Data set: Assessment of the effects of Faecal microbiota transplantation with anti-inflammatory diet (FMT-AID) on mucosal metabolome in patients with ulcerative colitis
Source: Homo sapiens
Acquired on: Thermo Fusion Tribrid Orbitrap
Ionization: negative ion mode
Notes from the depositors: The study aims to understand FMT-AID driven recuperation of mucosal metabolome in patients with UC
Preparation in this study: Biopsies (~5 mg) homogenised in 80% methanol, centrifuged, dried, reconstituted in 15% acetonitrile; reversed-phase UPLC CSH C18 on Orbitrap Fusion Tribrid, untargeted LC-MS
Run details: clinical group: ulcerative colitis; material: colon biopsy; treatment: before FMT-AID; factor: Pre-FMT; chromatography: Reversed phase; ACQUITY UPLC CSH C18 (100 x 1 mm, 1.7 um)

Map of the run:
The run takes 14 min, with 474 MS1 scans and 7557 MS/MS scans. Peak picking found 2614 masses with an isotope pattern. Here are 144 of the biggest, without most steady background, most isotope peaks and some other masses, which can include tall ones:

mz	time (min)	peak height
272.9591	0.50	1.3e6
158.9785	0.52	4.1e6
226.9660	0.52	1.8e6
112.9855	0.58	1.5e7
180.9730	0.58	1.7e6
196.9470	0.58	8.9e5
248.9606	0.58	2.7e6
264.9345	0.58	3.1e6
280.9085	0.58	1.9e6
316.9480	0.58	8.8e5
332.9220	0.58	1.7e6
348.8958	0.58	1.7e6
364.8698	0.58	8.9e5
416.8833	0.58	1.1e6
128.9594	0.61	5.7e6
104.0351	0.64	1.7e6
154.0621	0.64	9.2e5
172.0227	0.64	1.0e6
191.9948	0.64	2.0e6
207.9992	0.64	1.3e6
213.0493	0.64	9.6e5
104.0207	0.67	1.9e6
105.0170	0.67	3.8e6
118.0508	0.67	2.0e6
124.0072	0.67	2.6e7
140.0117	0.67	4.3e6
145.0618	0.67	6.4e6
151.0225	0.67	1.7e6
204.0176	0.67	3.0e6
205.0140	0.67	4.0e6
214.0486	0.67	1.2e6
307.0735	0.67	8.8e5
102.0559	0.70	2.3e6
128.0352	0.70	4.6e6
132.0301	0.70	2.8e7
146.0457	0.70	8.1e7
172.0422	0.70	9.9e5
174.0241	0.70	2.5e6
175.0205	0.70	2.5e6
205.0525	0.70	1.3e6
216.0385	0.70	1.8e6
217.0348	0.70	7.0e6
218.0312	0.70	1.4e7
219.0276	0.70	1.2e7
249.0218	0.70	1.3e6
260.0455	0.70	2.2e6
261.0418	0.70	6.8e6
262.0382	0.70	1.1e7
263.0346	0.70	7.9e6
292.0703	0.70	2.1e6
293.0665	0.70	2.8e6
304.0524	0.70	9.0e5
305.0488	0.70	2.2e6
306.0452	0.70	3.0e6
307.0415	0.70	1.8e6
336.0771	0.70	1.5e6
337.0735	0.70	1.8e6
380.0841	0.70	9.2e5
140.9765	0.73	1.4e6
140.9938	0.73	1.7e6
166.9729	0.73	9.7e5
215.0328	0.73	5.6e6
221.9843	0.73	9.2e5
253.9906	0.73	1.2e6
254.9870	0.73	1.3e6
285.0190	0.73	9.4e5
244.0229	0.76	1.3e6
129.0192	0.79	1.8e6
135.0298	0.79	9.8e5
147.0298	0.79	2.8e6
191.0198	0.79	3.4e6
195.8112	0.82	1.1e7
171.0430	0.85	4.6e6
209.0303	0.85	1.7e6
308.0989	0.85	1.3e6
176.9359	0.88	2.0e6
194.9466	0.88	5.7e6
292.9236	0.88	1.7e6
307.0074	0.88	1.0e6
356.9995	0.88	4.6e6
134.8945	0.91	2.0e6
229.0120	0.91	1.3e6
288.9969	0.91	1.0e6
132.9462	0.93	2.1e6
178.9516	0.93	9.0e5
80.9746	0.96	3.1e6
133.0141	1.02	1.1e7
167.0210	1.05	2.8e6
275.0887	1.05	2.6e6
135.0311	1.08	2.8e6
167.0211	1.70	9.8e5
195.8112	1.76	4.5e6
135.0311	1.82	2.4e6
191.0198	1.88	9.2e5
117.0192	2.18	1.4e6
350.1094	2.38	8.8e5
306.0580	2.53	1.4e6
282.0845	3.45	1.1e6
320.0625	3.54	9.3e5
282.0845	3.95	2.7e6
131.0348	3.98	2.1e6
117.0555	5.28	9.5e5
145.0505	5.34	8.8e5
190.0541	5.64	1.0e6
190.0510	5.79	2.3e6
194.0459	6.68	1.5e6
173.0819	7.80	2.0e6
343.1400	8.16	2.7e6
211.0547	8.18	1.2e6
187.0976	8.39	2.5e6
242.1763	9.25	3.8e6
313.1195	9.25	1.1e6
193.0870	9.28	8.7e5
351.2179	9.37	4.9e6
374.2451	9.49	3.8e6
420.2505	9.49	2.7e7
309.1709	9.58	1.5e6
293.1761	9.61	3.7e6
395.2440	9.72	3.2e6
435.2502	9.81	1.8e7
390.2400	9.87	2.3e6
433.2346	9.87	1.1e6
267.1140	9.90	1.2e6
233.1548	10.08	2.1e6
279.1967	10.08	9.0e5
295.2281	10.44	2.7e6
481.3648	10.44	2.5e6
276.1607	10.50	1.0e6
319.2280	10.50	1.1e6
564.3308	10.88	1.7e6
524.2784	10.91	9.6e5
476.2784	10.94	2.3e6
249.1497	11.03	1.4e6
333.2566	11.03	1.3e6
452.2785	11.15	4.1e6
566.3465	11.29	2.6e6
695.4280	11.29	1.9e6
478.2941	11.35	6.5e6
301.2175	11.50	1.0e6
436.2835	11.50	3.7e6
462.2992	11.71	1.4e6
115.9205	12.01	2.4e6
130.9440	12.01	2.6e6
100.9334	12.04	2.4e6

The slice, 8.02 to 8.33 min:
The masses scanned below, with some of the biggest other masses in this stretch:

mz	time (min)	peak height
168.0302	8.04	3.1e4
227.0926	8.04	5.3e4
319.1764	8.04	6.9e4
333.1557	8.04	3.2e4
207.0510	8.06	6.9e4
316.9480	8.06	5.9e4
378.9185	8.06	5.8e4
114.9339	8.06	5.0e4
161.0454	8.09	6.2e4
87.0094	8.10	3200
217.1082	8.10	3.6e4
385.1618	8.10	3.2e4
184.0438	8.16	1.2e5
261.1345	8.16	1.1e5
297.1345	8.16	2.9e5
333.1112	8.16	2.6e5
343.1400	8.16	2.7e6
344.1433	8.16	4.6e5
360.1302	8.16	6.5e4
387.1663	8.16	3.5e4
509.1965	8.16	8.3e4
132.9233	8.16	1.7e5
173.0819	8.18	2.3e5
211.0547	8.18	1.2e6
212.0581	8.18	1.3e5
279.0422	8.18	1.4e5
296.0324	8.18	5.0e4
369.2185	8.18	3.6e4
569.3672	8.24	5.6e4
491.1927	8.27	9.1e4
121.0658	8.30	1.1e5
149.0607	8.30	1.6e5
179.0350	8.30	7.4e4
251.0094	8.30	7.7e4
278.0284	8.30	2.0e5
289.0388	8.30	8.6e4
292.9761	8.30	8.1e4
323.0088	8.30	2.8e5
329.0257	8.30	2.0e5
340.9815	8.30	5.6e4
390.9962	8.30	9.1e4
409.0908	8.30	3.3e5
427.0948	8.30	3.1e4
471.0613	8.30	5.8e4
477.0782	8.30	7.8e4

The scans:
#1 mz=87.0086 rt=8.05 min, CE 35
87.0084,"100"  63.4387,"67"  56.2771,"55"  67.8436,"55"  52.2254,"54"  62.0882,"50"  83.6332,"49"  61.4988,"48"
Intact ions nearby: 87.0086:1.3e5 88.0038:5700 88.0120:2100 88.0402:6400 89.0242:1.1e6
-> Ion formula probably C3H3O3-. May be an in-source fragment. Some main peaks are unassigned, so the spectrum may be mixed.

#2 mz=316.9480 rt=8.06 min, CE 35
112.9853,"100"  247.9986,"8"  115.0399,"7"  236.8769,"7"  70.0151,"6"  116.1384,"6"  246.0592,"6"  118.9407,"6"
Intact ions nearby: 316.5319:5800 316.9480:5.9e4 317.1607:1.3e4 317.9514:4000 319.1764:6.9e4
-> Likely inorganic or metal-containing ion. A better scan would help confirm this. (p = 0.78)

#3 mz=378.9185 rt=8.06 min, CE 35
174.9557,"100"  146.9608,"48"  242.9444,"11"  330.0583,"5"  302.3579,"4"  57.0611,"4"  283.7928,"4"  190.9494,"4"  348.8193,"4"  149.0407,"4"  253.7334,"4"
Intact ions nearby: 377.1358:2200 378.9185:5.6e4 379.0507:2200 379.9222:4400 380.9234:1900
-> Likely inorganic or metal-containing ion. (p = 0.80)

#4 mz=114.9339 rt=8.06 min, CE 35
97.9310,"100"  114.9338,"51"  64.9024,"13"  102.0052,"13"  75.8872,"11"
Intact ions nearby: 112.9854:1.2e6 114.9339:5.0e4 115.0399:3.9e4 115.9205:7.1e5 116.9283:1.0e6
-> Likely inorganic or metal-containing ion. (p = 0.65) The spectrum may be mixed.

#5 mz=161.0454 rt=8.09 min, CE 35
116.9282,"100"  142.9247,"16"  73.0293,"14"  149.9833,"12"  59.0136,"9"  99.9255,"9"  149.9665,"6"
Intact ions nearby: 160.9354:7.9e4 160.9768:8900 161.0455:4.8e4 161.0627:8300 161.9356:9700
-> Likely inorganic or metal-containing ion. (p = 0.80) The spectrum may be mixed.

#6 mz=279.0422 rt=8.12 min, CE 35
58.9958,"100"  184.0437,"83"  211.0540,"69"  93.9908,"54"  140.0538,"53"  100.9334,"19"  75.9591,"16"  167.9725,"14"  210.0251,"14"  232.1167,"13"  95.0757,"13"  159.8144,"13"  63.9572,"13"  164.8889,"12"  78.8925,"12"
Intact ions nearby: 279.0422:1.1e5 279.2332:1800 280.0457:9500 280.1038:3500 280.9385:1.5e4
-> Ion formula C10H12N2NaO4S-; adduct and structure open. Another ion of the same compound would help confirm this. (p = 0.96).
Fragment ions: 58.9958 C2H3S- | 93.9908 C2HNNaO2- | 140.0538 C7H10NS- | 167.9725 C4H3NNaO3S- | 184.0437 C8H10NO2S- | 211.0540 C9H11N2O2S-

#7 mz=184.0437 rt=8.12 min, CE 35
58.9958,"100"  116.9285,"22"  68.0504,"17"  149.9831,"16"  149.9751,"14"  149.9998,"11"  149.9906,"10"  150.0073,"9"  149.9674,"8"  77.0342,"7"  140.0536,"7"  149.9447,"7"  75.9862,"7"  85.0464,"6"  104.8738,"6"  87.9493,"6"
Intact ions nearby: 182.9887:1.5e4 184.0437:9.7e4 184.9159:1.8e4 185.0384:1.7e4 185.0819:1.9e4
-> Comes out with scan 6, which has this ion among its fragments, so it may be a piece formed before the scan. Going by this scan only: Ion formula probably C8H10NO2S-. A better scan would help confirm this. (p = 0.72).
Fragment ions: 58.9958 C2H3S- | 68.0504 C4H6N- | 75.9862 CH2NOS- | 140.0536 C7H10NS-

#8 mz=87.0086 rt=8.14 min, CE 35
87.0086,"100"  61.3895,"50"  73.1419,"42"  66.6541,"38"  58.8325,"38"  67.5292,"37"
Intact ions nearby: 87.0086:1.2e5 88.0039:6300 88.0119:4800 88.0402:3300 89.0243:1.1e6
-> Ion formula C3H3O3-; adduct and structure open. May be an in-source fragment. Some main peaks are unassigned, so the spectrum may be mixed.

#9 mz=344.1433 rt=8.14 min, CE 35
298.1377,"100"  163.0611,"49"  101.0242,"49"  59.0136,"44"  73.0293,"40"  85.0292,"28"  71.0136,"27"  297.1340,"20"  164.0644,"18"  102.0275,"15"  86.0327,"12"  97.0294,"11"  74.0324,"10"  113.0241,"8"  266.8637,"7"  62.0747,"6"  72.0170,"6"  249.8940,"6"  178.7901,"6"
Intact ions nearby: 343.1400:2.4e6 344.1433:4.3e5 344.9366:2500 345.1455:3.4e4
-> Ion formula C16H23O8-; adduct and structure open. What was isolated is the M+1 isotope of that ion. (p = 0.98)

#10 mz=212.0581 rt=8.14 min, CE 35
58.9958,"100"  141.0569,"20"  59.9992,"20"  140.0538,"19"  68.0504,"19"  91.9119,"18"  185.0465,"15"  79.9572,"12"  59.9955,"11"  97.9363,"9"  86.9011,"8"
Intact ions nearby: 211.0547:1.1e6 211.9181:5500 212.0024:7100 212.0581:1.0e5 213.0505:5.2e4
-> C9H11N2O2S-; most likely C9H12N2O2S as [M-H]-. No structure assigned. (p = 0.90) Likely class: Carboxylic acids and derivatives. What was isolated is the M+1 isotope of that ion.

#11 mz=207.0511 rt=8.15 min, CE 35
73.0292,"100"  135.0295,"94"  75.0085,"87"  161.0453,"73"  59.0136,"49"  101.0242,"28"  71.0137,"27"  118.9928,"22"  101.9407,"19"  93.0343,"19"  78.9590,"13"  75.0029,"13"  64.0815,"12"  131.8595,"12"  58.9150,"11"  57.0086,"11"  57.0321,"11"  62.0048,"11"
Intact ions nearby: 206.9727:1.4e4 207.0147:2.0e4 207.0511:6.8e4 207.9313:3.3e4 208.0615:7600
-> Ion formula C7H11O7-; adduct and structure open. (p = 1.00).
Fragment ions: 59.0136 C2H3O2- | 71.0137 C3H3O2- | 73.0292 C3H5O2- | 75.0085 C2H3O3- | 93.0343 C6H5O- | 101.0242 C4H5O3- | 135.0295 C4H7O5- | 161.0453 C6H9O5-

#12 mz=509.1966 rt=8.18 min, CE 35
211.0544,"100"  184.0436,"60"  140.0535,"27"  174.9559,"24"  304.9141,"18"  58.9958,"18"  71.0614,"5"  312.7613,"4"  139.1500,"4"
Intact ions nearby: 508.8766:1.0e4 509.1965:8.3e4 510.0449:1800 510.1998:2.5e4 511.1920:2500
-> Candidate ion formulas, none certain: C24H33N2O8S-, score 0.58. If right, neutral C24H34N2O8S, [M-H]-. If C24H33N2O8S-: peaks explained: 184.0436 C8H10NO2S-, 140.0535 C7H10NS-, 71.0614 C3H7N2-, 58.9958 C2H3S-.

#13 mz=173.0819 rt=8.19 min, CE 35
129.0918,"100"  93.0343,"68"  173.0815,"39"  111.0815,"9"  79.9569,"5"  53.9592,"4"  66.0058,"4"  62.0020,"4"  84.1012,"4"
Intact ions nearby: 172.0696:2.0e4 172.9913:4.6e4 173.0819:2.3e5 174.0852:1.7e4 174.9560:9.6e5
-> Ion formula C8H13O4-; adduct and structure open. (p = 0.99).
Fragment ions: 93.0343 C6H5O- | 111.0815 C7H11O- | 129.0918 C7H13O2- | 173.0815 C8H13O4- precursor

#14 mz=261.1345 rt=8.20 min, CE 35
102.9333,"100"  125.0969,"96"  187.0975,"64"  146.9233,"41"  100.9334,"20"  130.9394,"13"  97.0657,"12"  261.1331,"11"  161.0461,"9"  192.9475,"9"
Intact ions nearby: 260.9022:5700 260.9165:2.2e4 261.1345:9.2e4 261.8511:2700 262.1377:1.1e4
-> Ion formula C12H21O6-; adduct and structure open.

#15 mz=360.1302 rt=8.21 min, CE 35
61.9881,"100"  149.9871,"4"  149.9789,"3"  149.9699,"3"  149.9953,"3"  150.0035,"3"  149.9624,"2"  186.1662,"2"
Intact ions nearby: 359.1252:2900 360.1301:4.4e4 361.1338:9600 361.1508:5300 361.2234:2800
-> Ion formula probably C15H22NO9-. A better scan would help confirm this. (p = 0.89)

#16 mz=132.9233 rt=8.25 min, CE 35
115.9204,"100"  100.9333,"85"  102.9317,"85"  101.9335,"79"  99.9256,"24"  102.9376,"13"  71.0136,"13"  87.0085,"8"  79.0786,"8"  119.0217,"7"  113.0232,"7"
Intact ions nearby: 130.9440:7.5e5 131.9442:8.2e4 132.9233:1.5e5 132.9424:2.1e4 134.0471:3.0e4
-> Likely inorganic or metal-containing ion. (p = 0.80)

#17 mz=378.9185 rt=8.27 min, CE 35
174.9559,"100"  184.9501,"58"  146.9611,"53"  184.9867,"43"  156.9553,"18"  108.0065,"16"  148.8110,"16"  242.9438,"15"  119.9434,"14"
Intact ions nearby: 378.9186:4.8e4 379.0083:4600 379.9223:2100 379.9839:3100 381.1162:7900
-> Likely inorganic or metal-containing ion. (p = 0.80)

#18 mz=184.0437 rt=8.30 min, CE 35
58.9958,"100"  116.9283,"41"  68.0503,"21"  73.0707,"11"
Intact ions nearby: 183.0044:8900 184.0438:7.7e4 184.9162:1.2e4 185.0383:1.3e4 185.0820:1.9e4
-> Elutes with scan 6, which has this ion among its fragments, so it may be a piece broken off in the ion source. From this scan alone: Ion formula probably C8H10NO2S-. A better scan would help confirm this. (p = 0.72).
Fragment ions: 58.9958 C2H3S- | 68.0503 C4H6N-

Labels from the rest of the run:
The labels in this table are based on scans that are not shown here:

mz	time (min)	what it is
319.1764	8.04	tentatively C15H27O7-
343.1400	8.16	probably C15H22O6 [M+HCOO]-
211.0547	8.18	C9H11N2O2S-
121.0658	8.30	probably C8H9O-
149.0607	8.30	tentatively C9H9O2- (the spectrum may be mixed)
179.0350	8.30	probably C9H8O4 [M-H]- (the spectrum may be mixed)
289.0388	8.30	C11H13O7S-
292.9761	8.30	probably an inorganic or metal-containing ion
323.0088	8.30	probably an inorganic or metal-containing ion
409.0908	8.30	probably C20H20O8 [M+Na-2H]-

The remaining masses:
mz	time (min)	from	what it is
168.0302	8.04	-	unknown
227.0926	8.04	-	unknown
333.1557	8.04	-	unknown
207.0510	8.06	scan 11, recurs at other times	C7H11O7- (perhaps background, or a peak's tail)
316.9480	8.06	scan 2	probably an inorganic or metal-containing ion
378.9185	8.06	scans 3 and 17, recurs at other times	probably an inorganic or metal-containing ion (perhaps background, or a peak's tail)
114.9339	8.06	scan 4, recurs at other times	probably an inorganic or metal-containing ion (perhaps background, or a peak's tail)
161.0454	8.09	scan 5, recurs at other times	probably an inorganic or metal-containing ion (perhaps background, or a peak's tail)
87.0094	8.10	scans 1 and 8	tentatively C3H3O3- (the spectrum may be mixed)
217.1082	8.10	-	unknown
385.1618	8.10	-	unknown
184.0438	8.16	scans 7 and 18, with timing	C8H10NO2S-, probably an in-source fragment of the molecule that gives 279.0422 (C10H12N2NaO4S-)
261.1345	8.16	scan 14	probably C12H21O6-
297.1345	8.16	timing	probably [M-H]- of the molecule that gives 343.1400 (C15H22O6)
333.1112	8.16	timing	probably [M+Cl]- of the molecule that gives 343.1400 (C15H22O6)
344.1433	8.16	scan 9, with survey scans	probably an isotope peak of 343.1400
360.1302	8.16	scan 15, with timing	probably [M+NO3]- of the molecule that gives 343.1400 (C15H22O6)
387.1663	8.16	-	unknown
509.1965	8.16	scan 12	unknown
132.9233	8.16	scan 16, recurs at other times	probably an inorganic or metal-containing ion (perhaps background, or a peak's tail)
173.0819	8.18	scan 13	C8H13O4-
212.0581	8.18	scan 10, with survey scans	probably an isotope peak of 211.0547
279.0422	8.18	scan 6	probably C10H12N2NaO4S-
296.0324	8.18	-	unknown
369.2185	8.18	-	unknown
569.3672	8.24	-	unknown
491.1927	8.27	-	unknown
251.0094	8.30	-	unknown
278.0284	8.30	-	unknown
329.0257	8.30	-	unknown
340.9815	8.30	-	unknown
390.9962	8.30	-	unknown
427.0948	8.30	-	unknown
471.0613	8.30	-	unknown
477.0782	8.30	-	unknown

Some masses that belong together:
- At 8.16 min, 4 masses probably come from one molecule, C15H22O6: 343.1400 [M+HCOO]-, 297.1345 [M-H]-, 333.1112 [M+Cl]- and 360.1302 [M+NO3]-.